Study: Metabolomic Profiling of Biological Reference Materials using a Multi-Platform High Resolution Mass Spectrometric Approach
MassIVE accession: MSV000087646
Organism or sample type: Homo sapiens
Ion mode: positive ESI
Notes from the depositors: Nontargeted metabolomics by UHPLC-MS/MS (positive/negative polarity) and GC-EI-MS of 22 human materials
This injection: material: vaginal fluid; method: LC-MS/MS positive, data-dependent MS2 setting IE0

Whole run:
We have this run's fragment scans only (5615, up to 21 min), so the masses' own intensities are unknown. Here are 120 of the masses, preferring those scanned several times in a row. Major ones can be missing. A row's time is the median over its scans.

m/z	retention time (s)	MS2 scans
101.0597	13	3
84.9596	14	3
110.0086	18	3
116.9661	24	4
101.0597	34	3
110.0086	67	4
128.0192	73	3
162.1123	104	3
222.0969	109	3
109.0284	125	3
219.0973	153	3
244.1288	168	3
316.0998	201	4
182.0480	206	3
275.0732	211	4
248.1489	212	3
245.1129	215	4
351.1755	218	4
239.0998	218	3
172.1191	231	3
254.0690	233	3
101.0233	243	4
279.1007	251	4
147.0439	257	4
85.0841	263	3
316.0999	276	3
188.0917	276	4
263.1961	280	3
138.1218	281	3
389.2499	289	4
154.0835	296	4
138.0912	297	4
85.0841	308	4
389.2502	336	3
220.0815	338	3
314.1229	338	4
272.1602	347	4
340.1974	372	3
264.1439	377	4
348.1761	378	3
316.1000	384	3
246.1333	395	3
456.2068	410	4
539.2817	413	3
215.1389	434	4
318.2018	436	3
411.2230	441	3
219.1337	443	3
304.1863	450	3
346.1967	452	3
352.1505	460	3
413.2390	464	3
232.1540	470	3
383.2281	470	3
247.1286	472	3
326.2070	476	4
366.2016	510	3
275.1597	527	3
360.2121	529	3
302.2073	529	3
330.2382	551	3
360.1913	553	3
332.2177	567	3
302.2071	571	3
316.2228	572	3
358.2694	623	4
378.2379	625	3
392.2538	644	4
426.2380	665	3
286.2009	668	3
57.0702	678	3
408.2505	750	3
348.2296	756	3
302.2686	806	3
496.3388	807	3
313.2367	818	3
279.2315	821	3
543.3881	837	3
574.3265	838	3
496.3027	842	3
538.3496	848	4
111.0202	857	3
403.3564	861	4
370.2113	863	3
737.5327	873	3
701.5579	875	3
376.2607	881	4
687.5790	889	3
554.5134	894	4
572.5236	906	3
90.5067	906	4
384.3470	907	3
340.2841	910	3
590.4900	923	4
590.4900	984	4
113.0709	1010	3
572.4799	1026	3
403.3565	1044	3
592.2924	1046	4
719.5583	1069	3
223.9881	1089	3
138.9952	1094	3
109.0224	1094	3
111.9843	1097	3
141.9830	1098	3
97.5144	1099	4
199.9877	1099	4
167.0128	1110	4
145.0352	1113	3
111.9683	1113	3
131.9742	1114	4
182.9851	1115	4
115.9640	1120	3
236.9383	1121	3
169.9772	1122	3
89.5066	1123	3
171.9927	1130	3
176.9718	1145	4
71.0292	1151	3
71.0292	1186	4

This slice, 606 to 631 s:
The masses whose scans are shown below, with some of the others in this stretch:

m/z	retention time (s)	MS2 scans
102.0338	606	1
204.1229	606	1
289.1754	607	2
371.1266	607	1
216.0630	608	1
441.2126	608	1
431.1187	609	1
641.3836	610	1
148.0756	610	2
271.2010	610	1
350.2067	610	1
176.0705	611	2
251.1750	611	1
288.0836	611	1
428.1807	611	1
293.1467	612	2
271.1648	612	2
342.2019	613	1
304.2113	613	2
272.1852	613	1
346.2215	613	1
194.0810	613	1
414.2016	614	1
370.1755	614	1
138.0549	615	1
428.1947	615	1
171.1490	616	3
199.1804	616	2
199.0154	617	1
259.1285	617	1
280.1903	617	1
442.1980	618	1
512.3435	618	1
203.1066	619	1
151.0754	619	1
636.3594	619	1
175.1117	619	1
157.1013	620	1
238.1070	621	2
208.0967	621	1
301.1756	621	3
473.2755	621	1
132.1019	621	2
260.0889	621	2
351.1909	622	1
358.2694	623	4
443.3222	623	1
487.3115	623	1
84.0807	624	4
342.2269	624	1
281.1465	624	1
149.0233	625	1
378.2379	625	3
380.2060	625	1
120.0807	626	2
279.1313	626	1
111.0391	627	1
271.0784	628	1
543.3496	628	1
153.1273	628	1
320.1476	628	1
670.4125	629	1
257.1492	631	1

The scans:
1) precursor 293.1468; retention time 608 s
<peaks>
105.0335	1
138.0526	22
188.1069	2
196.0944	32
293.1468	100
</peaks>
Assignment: C13H22N2NaO4+; most likely C13H22N2O4 as [M+Na]+. No structure assigned. Class: Carboxylic acids and derivatives.
Peak assignments: 138.0526: C5H9NNaO2+; 188.1069: C12H14NO+; 196.0944: C8H15NNaO3+ (C5H7NO lost); 293.1468: C13H22N2NaO4+ (precursor)
Possible structures for C13H22N2O4 [M+Na]+ (probability): CC(=O)NC(CC(C)C)C(=O)N1CCCC1C(=O)O: 11%; CCC(C)C(NC(C)=O)C(=O)N1CCCC1C(=O)O (in silico): 6%; something else: 83%

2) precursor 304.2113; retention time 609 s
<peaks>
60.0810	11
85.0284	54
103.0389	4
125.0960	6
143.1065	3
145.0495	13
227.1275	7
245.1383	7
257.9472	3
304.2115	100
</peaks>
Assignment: Lipid: CAR 8:0;O (C15H29NO5, [M+H]+).
Peak assignments: 60.0810: C3H10N+; 85.0284: C4H5O2+; 103.0389: C4H7O3+; 125.0960: C8H13O+; 143.1065: C8H15O2+; 145.0495: C6H9O4+; 227.1275: C12H19O4+; 245.1383: C12H21O5+ (C3H9N lost); 304.2115: C15H30NO5+ (precursor)

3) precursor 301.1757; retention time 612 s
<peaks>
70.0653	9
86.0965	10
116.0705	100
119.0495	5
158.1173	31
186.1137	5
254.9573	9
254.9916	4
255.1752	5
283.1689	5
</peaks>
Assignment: C14H25N2O5+; most likely C14H24N2O5 as [M+H]+. No structure assigned. Class: Carboxylic acids and derivatives.
Peak assignments: 70.0653: C4H8N+; 86.0965: C5H12N+; 116.0705: C5H10NO2+; 119.0495: C8H7O+; 158.1173: C8H16NO2+
Possible structures for C14H24N2O5 [M+H]+ (probability): CCC(C)C(NC(=O)C(C)O)C(=O)N1CCCC1C(=O)O (in silico): 14%; something else: 86%

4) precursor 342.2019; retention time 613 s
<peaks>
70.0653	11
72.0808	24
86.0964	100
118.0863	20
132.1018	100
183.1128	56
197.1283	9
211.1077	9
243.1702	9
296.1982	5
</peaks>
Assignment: C16H28N3O5+; most likely C16H27N3O5 as [M+H]+. No structure assigned. Class: Carboxylic acids and derivatives.
Peak assignments: 70.0653: C4H8N+; 72.0808: C4H10N+; 86.0964: C5H12N+; 118.0863: C5H12NO2+; 132.1018: C6H14NO2+; 183.1128: C9H15N2O2+; 197.1283: C10H17N2O2+; 211.1077: C10H15N2O3+; 243.1702: C12H23N2O3+ (C4H5NO2 lost)
Possible structures for C16H27N3O5 [M+H]+ (probability): CC(C)CC(NC(=O)C(NC(=O)C1CCC(=O)N1)C(C)C)C(=O)O (in silico): 9%; CCC(C)C(NC(=O)C(NC(=O)C1CCC(=O)N1)C(C)C)C(=O)O (in silico): 4%; something else: 87%

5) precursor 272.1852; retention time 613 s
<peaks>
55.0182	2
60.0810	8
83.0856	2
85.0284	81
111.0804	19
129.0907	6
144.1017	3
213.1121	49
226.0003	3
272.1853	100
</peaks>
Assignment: CAR 7:1, C14H25NO4, [M+H]+; acylcarnitine by its class-specific fragments.
Peak assignments: 60.0810: C3H10N+; 85.0284: C4H5O2+; 111.0804: C7H11O+; 129.0907: C7H13O2+; 213.1121: C11H17O4+ (C3H9N lost); 272.1853: C14H26NO4+ (precursor)

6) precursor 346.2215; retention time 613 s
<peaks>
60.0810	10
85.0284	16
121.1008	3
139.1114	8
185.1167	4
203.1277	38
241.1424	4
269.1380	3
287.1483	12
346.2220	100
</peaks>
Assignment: acylcarnitine; CAR 10:1;O2; C17H31NO6; [M+H]+.
Peak assignments: 60.0810: C3H10N+; 85.0284: C4H5O2+; 121.1008: C9H13+; 139.1114: C9H15O+; 185.1167: C10H17O3+; 203.1277: C10H19O4+; 241.1424: C13H21O4+; 269.1380: C14H21O5+; 287.1483: C14H23O6+ (C3H9N lost); 346.2220: C17H32NO6+ (precursor)

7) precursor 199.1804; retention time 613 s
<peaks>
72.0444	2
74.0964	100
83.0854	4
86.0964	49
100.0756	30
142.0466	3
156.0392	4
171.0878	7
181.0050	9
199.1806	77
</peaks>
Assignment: C11H23N2O+; most likely C11H22N2O as [M+H]+. No structure assigned. Class: Organic carbonic acids and derivatives.
Peak assignments: 74.0964: C4H12N+; 86.0964: C5H12N+; 100.0756: C5H10NO+ (C6H13N lost); 199.1806: C11H23N2O+ (precursor)
Possible structures for C11H22N2O [M+H]+ (probability): 3-cyclohexyl-1,1-diethylurea, CCN(CC)C(=O)NC1CCCCC1: 20%; something else: 80%

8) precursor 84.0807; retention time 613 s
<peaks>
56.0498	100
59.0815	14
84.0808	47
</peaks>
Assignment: The ion is C5H10N+. Possibly formed in the source.
Peak assignments: 56.0498: C3H6N+ (C2H4 lost); 84.0808: C5H10N+ (precursor)

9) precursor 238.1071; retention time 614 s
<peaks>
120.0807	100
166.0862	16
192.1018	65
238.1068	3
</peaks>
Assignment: C12H16NO4+; most likely C12H15NO4 as [M+H]+. No structure assigned. Class: Carboxylic acids and derivatives.
Peak assignments: 120.0807: C8H10N+; 166.0862: C9H12NO2+ (C3H4O2 lost); 192.1018: C11H14NO2+ (CH2O2 lost); 238.1068: C12H16NO4+ (precursor)
Possible structures for C12H15NO4 [M+H]+ (probability): N-lactoyl-phenylalanine, CC(O)C(=O)NC(Cc1ccccc1)C(=O)O: 27%; something else: 73%

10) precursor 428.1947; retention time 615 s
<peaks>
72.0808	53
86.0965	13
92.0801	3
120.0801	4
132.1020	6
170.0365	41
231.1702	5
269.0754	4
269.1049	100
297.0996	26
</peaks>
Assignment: Best ion formula, uncertain: C20H31ClN3O5+.
Peak assignments: 72.0808: C4H10N+; 86.0965: C5H12N+; 132.1020: C6H14NO2+; 170.0365: C8H9ClNO+; 231.1702: C11H23N2O3+; 269.1049: C13H18ClN2O2+; 297.0996: C14H18ClN2O3+
Possible structures for C20H30ClN3O5 [M+H]+ (probability): CC(C)CC(NC(=O)C(Cc1ccc(O)c(Cl)c1)NC(=O)C(N)C(C)C)C(=O)O (in silico): 5%; CCC(C)C(NC(=O)C(Cc1ccc(O)c(Cl)c1)NC(=O)C(N)C(C)C)C(=O)O (in silico): 4%; CCC(C)C(NC(=O)C(NC(=O)C(N)Cc1ccc(O)c(Cl)c1)C(C)C)C(=O)O (in silico): 3%; something else: 88%

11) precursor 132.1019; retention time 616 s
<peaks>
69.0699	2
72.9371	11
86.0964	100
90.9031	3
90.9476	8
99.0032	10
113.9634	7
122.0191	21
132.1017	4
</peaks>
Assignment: C6H14NO2+; most likely C6H13NO2 as [M+H]+. No structure assigned. Class: Carboxylic acids and derivatives.
Peak assignments: 86.0964: C5H12N+ (CH2O2 lost); 132.1017: C6H14NO2+ (precursor)
Possible structures for C6H13NO2 [M+H]+ (probability): Leucine, CC(C)CC(N)C(=O)O: 14%; Isoleucine, CCC(C)C(N)C(=O)O: 12%; Norleucine, CCCCC(N)C(=O)O: 5%; something else: 69%

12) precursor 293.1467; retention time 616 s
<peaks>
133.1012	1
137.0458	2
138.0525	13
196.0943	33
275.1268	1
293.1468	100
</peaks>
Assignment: C13H22N2NaO4+; most likely C13H22N2O4 as [M+Na]+. No structure assigned. Class: Carboxylic acids and derivatives.
Peak assignments: 138.0525: C5H9NNaO2+; 196.0943: C8H15NNaO3+ (C5H7NO lost); 293.1468: C13H22N2NaO4+ (precursor)
Possible structures for C13H22N2O4 [M+Na]+ (probability): CCC(C)C(NC(C)=O)C(=O)N1CCCC1C(=O)O (in silico): 6%; CC(=O)NC(CC(C)C)C(=O)N1CCCC1C(=O)O: 4%; something else: 90%

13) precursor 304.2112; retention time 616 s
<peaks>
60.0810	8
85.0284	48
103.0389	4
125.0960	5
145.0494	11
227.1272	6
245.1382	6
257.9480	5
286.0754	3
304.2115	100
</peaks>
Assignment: Fragments are those of a acylcarnitine. Mass fits CAR 8:0;O, C15H29NO5, as [M+H]+.
Peak assignments: 60.0810: C3H10N+; 85.0284: C4H5O2+; 103.0389: C4H7O3+; 125.0960: C8H13O+; 145.0494: C6H9O4+; 227.1272: C12H19O4+; 245.1382: C12H21O5+ (C3H9N lost); 304.2115: C15H30NO5+ (precursor)

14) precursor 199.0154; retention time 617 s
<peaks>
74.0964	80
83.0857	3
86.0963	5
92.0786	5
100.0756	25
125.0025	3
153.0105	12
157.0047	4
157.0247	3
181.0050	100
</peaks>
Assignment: The ion is C9H8ClO3+. This ion alone may not settle the call.
Peak assignments: 153.0105: C8H6ClO+ (CH2O2 lost); 157.0047: C7H6ClO2+ (C2H2O lost); 181.0050: C9H6ClO2+ (H2O lost)

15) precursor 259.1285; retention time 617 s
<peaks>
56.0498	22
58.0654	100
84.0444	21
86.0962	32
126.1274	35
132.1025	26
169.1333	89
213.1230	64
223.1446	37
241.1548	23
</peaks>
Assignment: C11H19N2O5+; most likely C11H18N2O5 as [M+H]+. No structure assigned. Class: Carboxylic acids and derivatives.
Peak assignments: 56.0498: C3H6N+; 58.0654: C3H8N+; 84.0444: C4H6NO+; 86.0962: C5H12N+; 126.1274: C8H16N+; 132.1025: C6H14NO2+; 169.1333: C9H17N2O+ (C2H2O4 lost); 213.1230: C10H17N2O3+ (CH2O2 lost)

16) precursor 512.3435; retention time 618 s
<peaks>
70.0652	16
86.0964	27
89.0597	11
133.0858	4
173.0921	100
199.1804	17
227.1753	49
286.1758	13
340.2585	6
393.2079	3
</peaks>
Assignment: C25H46N5O6+; most likely C25H45N5O6 as [M+H]+. No structure assigned. Class: Polypeptides.
Peak assignments: 70.0652: C4H8N+; 86.0964: C5H12N+; 173.0921: C7H13N2O3+; 199.1804: C11H23N2O+; 227.1753: C12H23N2O2+; 286.1758: C13H24N3O4+; 340.2585: C18H34N3O3+

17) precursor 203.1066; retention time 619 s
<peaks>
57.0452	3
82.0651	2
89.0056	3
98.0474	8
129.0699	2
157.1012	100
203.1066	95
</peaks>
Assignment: Best ion formula, uncertain: C13H15O2+.
Peak assignments: 157.1012: C12H13+ (CH2O2 lost); 203.1066: C13H15O2+ (precursor)

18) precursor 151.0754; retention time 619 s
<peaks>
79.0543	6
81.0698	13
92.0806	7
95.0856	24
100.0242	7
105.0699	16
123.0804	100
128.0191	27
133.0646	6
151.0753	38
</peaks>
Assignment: The ion is C9H11O2+.
Peak assignments: 79.0543: C6H7+ (C3H4O2 lost); 81.0698: C6H9+ (C3H2O2 lost); 95.0856: C7H11+ (C2O2 lost); 105.0699: C8H9+ (CH2O2 lost); 123.0804: C8H11O+ (CO lost); 133.0646: C9H9O+ (H2O lost); 151.0753: C9H11O2+ (precursor)
Possible structures for C9H12O3 [M+H-H2O]+ (probability): 4-(cyclopenten-1-yl)-4-oxobutanoic acid, O=C(O)CCC(=O)C1=CCCC1: 12%; 3-(4-oxocyclohex-2-en-1-yl)propanoic acid, O=C(O)CCC1C=CC(=O)CC1: 8%; something else: 80%

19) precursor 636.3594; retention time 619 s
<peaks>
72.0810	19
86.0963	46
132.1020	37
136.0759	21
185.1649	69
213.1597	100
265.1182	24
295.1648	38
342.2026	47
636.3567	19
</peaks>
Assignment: C31H50N5O9+; most likely C31H49N5O9 as [M+H]+. No structure assigned.
Peak assignments: 72.0810: C4H10N+; 86.0963: C5H12N+; 132.1020: C6H14NO2+; 136.0759: C8H10NO+; 185.1649: C10H21N2O+; 213.1597: C11H21N2O2+; 265.1182: C13H17N2O4+; 295.1648: C15H23N2O4+; 342.2026: C16H28N3O5+; 636.3567: C31H50N5O9+ (precursor)

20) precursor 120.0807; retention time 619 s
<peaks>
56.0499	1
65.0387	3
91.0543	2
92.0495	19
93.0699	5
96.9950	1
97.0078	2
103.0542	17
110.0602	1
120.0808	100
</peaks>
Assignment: The ion is C8H10N+. Possibly formed in the source.
Peak assignments: 65.0387: C5H5+ (C3H5N lost); 91.0543: C7H7+ (CH3N lost); 92.0495: C6H6N+ (C2H4 lost); 93.0699: C7H9+ (HCN lost); 103.0542: C8H7+ (NH3 lost); 120.0808: C8H10N+ (precursor)

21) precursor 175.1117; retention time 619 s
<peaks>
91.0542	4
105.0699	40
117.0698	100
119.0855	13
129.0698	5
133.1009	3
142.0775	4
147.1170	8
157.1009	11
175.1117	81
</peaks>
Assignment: The ion is C12H15O+.
Peak assignments: 91.0542: C7H7+ (C5H8O lost); 105.0699: C8H9+ (C4H6O lost); 117.0698: C9H9+ (C3H6O lost); 119.0855: C9H11+ (C3H4O lost); 129.0698: C10H9+ (C2H6O lost); 147.1170: C11H15+ (CO lost); 157.1009: C12H13+ (H2O lost); 175.1117: C12H15O+ (precursor)

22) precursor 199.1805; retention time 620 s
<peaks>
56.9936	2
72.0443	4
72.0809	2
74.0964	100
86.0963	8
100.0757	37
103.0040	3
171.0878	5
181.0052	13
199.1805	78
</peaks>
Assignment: C11H23N2O+; most likely C11H22N2O as [M+H]+. No structure assigned. Class: Organic carbonic acids and derivatives.
Peak assignments: 72.0443: C3H6NO+; 74.0964: C4H12N+; 86.0963: C5H12N+; 100.0757: C5H10NO+ (C6H13N lost); 199.1805: C11H23N2O+ (precursor)
Possible structures for C11H22N2O [M+H]+ (probability): 3-cyclohexyl-1,1-diethylurea, CCN(CC)C(=O)NC1CCCCC1: 20%; 3-(cyclopentylmethyl)-1,1-diethylurea, CCN(CC)C(=O)NCC1CCCC1: 4%; something else: 76%

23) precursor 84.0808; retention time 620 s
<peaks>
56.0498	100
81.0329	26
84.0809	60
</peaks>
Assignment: The ion is C5H10N+. Possibly formed in the source.
Peak assignments: 56.0498: C3H6N+ (C2H4 lost); 84.0809: C5H10N+ (precursor)

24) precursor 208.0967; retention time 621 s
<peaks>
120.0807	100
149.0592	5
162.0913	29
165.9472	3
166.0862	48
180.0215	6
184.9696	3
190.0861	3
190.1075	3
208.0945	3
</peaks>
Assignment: [M+H]+ of C11H13NO3: N-acetylphenylalanine, CC(=O)NC(Cc1ccccc1)C(=O)O. Class: Carboxylic acids and derivatives.
Peak assignments: 120.0807: C8H10N+ phenylalanine immonium; 149.0592: C9H9O2+ from *C(Cc1ccccc1)C(=O)O; 162.0913: C10H12NO+ (CH2O2 lost); 166.0862: C9H12NO2+ (C2H2O lost); 208.0945: C11H14NO3+ (precursor)
Possible structures for C11H13NO3 [M+H]+ (probability): N-acetylphenylalanine, CC(=O)NC(Cc1ccccc1)C(=O)O: 90%; something else: 10%

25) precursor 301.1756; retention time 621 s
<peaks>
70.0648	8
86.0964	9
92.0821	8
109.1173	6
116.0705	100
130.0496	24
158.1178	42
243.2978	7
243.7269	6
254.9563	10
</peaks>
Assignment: C14H25N2O5+; most likely C14H24N2O5 as [M+H]+. No structure assigned. Class: Carboxylic acids and derivatives.
Peak assignments: 70.0648: C4H8N+; 86.0964: C5H12N+; 116.0705: C5H10NO2+; 130.0496: C5H8NO3+; 158.1178: C8H16NO2+
Possible structures for C14H24N2O5 [M+H]+ (probability): CCC(C)C(NC(=O)C(C)O)C(=O)N1CCCC1C(=O)O (in silico): 14%; something else: 86%

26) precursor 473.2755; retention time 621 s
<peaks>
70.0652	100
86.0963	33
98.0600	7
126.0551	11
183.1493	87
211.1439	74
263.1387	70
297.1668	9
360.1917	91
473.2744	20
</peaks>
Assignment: C25H37N4O5+; most likely C25H36N4O5 as [M+H]+. No structure assigned. Class: Polypeptides.
Peak assignments: 70.0652: C4H8N+; 86.0963: C5H12N+; 98.0600: C5H8NO+; 126.0551: C6H8NO2+; 183.1493: C10H19N2O+; 211.1439: C11H19N2O2+; 263.1387: C14H19N2O3+; 360.1917: C19H26N3O4+; 473.2744: C25H37N4O5+ (precursor)
Possible structures for C25H36N4O5 [M+H]+ (probability): CCC(C)C(N)C(=O)N1CCCC1C(=O)N1CCCC1C(=O)NC(Cc1ccccc1)C(=O)O (in silico): 12%; CC(C)CC(N)C(=O)N1CCCC1C(=O)N1CCCC1C(=O)NC(Cc1ccccc1)C(=O)O (in silico): 6%; something else: 82%

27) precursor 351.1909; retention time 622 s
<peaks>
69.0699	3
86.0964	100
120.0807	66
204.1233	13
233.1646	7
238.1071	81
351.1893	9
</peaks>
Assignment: C18H27N2O5+; most likely C18H26N2O5 as [M+H]+. No structure assigned. Class: Carboxylic acids and derivatives.
Peak assignments: 86.0964: C5H12N+; 120.0807: C8H10N+; 204.1233: C9H18NO4+; 233.1646: C14H21N2O+; 238.1071: C12H16NO4+; 351.1893: C18H27N2O5+ (precursor)

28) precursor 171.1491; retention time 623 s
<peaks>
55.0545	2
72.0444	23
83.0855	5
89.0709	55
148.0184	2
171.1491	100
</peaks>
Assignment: The ion is C9H19N2O+.
Peak assignments: 72.0444: C3H6NO+ (C6H13N lost); 83.0855: C6H11+ (C3H8N2O lost); 89.0709: C3H9N2O+ (C6H10 lost); 171.1491: C9H19N2O+ (precursor)

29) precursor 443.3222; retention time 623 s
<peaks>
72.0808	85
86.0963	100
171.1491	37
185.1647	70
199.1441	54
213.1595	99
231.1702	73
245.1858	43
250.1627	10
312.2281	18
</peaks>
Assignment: C22H43N4O5+; most likely C22H42N4O5 as [M+H]+. No structure assigned. Class: Polypeptides.
Peak assignments: 72.0808: C4H10N+; 86.0963: C5H12N+; 171.1491: C9H19N2O+; 185.1647: C10H21N2O+; 199.1441: C10H19N2O2+; 213.1595: C11H21N2O2+; 231.1702: C11H23N2O3+; 245.1858: C12H25N2O3+; 312.2281: C16H30N3O3+
Possible structures for C22H42N4O5 [M+H]+ (probability): CC(C)CC(NC(=O)C(NC(=O)C(CC(C)C)NC(=O)C(N)C(C)C)C(C)C)C(=O)O: 11%; something else: 89%

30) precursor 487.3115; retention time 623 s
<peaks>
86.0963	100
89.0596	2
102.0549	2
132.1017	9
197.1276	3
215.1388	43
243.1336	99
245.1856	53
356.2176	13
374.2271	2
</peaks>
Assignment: C23H43N4O7+; most likely C23H42N4O7 as [M+H]+. No structure assigned.
Peak assignments: 86.0963: C5H12N+; 132.1017: C6H14NO2+; 215.1388: C10H19N2O3+; 243.1336: C11H19N2O4+; 245.1856: C12H25N2O3+; 356.2176: C17H30N3O5+
Possible structures for C23H42N4O7 [M+H]+ (probability): CCC(C)C(N)C(=O)NC(CCC(=O)O)C(=O)NC(C(=O)NC(CC(C)C)C(=O)O)C(C)CC (in silico): 6%; CCC(C)C(N)C(=O)NC(CCC(=O)O)C(=O)NC(C(=O)NC(C(=O)O)C(C)CC)C(C)CC (in silico): 5%; something else: 89%

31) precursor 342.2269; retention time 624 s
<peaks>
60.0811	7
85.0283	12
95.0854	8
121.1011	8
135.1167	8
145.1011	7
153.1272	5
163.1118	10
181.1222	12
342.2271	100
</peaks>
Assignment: [M+H]+ of CAR 11:2;O, C18H31NO5 (rule-based lipid annotation). Only the carbons, unsaturation and extra oxygens of the chain are known.
Peak assignments: 60.0811: C3H10N+; 85.0283: C4H5O2+; 95.0854: C7H11+; 121.1011: C9H13+; 135.1167: C10H15+; 145.1011: C11H13+; 153.1272: C10H17O+; 163.1118: C11H15O+; 181.1222: C11H17O2+; 342.2271: C18H32NO5+ (precursor)

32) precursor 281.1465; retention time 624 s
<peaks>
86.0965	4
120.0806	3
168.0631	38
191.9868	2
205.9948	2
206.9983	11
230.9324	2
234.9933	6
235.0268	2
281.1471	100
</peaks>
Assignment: C12H22N2NaO4+; most likely C12H22N2O4 as [M+Na]+. No structure assigned. Class: Carboxylic acids and derivatives.
Peak assignments: 86.0965: C5H12N+; 120.0806: C8H10N+; 168.0631: C6H11NNaO3+; 281.1471: C12H22N2NaO4+ (precursor)

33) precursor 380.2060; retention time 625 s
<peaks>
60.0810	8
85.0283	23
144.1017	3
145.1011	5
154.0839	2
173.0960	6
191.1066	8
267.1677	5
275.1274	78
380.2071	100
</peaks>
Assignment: C20H30NO6+; most likely C20H29NO6 as [M+H]+. No structure assigned. Class: Fatty Acyls.
Peak assignments: 60.0810: C3H10N+; 85.0283: C4H5O2+; 145.1011: C11H13+; 173.0960: C12H13O+; 191.1066: C12H15O2+; 275.1274: C16H19O4+; 380.2071: C20H30NO6+ (precursor)
Possible structures for C20H29NO6 [M+H]+ (probability): CC(Cc1ccc(C(C)C(=O)O)cc1)C(=O)OC(CC(=O)[O-])C[N+](C)(C)C (in silico): 12%; CC(Cc1ccc(C(C)C(=O)OC(CC(=O)[O-])C[N+](C)(C)C)cc1)C(=O)O (in silico): 6%; something else: 82%

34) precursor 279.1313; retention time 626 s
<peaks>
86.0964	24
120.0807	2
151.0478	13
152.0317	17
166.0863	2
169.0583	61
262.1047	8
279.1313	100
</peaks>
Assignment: C12H20N2NaO4+; most likely C12H20N2O4 as [M+Na]+. No structure assigned. Class: Carboxylic acids and derivatives.
Peak assignments: 86.0964: C5H12N+; 151.0478: C5H8N2NaO2+; 152.0317: C5H7NNaO3+; 169.0583: C5H10N2NaO3+; 262.1047: C12H17NNaO4+ (NH3 lost); 279.1313: C12H20N2NaO4+ (precursor)
Possible structures for C12H20N2O4 [M+Na]+ (probability): N(2)-[(2E)-3-methylhex-2-enoyl]-glutamine, CCCC(C)=CC(=O)NC(CCC(N)=O)C(=O)O: 7%; 5-amino-2-(hept-2-enoylamino)-5-oxopentanoic acid, CCCCC=CC(=O)NC(CCC(N)=O)C(=O)O (in silico): 3%; something else: 90%

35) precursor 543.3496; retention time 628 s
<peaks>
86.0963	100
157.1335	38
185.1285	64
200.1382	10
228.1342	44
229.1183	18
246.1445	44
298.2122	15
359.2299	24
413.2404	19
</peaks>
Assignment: C25H47N6O7+; most likely C25H46N6O7 as [M+H]+. No structure assigned.
Peak assignments: 86.0963: C5H12N+; 157.1335: C8H17N2O+; 185.1285: C9H17N2O2+; 228.1342: C10H18N3O3+; 229.1183: C10H17N2O4+; 246.1445: C10H20N3O4+; 298.2122: C15H28N3O3+

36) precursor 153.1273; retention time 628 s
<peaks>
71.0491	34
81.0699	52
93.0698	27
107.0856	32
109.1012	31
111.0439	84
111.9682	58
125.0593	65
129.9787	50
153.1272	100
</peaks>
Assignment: The ion is C10H17O+.

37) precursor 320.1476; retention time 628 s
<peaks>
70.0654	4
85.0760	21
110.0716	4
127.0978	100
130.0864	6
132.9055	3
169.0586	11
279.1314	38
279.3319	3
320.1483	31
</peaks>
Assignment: Low-mass fragments fit 130.0864 C6H12NO2+, 127.0978 C5H11N4+, 85.0760 C4H9N2+.

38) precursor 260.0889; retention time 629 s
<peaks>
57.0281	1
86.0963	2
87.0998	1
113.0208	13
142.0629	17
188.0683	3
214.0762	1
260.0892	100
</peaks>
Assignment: This mass peaks at the same time as that of scan 9, and the two masses fit one molecule, C12H15NO4, as [M+H]+ there and [M+Na]+ here. [M+Na]+ of C12H15NO4: N-lactoyl-phenylalanine, CC(O)C(=O)NC(Cc1ccccc1)C(=O)O. Class: Carboxylic acids and derivatives.
Peak assignments: 86.0963: C5H12N+; 113.0208: C3H6NaO3+; 142.0629: C8H9NNa+; 188.0683: C9H11NNaO2+ (C3H4O2 lost); 260.0892: C12H15NNaO4+ (precursor)
Possible structures for C12H15NO4 [M+Na]+ (probability): N-lactoyl-phenylalanine, CC(O)C(=O)NC(Cc1ccccc1)C(=O)O: 93%; something else: 7%

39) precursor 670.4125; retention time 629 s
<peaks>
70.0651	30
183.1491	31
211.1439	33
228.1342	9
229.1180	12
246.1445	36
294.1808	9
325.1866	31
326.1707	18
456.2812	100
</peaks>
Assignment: C31H56N7O9+; most likely C31H55N7O9 as [M+H]+. No structure assigned.
Peak assignments: 70.0651: C4H8N+; 183.1491: C10H19N2O+; 211.1439: C11H19N2O2+; 228.1342: C10H18N3O3+; 229.1180: C10H17N2O4+; 246.1445: C10H20N3O4+; 294.1808: C15H24N3O3+; 326.1707: C15H24N3O5+; 456.2812: C21H38N5O6+

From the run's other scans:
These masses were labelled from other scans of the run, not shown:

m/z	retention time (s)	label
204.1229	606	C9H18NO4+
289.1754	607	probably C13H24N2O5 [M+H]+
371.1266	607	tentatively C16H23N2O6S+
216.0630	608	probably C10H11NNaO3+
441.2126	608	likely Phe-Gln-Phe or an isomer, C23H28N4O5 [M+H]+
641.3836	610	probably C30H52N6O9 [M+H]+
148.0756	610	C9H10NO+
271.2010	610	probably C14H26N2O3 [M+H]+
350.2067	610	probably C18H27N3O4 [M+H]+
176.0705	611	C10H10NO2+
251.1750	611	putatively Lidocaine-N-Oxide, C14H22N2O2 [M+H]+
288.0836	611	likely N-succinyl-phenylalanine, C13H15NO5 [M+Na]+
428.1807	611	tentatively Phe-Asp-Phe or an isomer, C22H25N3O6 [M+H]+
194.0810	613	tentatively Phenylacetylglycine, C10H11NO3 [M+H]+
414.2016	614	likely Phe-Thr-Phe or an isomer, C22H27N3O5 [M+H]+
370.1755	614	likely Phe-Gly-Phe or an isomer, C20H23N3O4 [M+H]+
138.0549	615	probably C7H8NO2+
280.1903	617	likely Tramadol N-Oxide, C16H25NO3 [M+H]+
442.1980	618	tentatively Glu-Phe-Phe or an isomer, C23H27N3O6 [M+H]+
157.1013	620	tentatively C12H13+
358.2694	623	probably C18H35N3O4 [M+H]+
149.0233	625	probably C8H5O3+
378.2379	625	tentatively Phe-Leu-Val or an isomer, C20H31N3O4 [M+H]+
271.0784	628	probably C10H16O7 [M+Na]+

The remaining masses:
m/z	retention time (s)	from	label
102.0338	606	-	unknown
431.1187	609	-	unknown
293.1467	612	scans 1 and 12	probably C13H22N2O4 [M+Na]+
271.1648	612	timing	probably [M+H]+ of the molecule that gives 293.1467 (C13H22N2O4)
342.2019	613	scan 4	probably C16H27N3O5 [M+H]+
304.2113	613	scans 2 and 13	CAR 8:0;O, C15H29NO5 [M+H]+
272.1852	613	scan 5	CAR 7:1, C14H25NO4 [M+H]+
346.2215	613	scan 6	CAR 10:1;O2, C17H31NO6 [M+H]+
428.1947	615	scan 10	tentatively C20H31ClN3O5+
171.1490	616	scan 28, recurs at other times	C9H19N2O+ (perhaps background, or a peak's tail)
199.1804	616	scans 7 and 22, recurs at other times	probably C11H22N2O [M+H]+ (perhaps background, or a peak's tail)
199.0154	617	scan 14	probably C9H8ClO3+
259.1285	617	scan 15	probably C11H18N2O5 [M+H]+
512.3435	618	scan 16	probably C25H45N5O6 [M+H]+
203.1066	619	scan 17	tentatively C13H15O2+
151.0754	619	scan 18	C9H11O2+
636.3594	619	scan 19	probably C31H49N5O9 [M+H]+
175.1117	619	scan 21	C12H15O+
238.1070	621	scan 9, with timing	probably [M+H]+ of the molecule that gives 260.0889 (N-lactoyl-phenylalanine)
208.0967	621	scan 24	N-acetylphenylalanine, C11H13NO3 [M+H]+
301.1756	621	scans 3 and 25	probably C14H24N2O5 [M+H]+
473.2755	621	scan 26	probably C25H36N4O5 [M+H]+
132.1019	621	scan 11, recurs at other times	probably C6H13NO2 [M+H]+ (perhaps background, or a peak's tail)
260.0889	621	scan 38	N-lactoyl-phenylalanine, C12H15NO4 [M+Na]+
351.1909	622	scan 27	probably C18H26N2O5 [M+H]+
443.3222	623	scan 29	probably C22H42N4O5 [M+H]+
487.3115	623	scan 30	probably C23H42N4O7 [M+H]+
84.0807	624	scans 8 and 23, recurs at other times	C5H10N+ (perhaps background, or a peak's tail)
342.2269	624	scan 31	CAR 11:2;O, C18H31NO5 [M+H]+
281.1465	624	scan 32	probably C12H22N2O4 [M+Na]+
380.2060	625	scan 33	probably C20H29NO6 [M+H]+
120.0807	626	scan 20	C8H10N+
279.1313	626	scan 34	probably C12H20N2O4 [M+Na]+
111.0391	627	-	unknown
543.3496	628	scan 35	probably C25H46N6O7 [M+H]+
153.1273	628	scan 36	probably C10H17O+
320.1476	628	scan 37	unknown
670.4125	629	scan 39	probably C31H55N7O9 [M+H]+
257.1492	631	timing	probably [M+H]+ of the molecule that gives 279.1313 (C12H20N2O4)

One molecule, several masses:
- At 612 s, 2 masses probably come from one molecule, C13H22N2O4: 293.1467 [M+Na]+ and 271.1648 [M+H]+.
- At 621 s, 2 masses probably come from one molecule, N-lactoyl-phenylalanine (C12H15NO4): 260.0889 [M+Na]+ and 238.1070 [M+H]+.
- At 626 s, 2 masses probably come from one molecule, C12H20N2O4: 279.1313 [M+Na]+ and 257.1492 [M+H]+.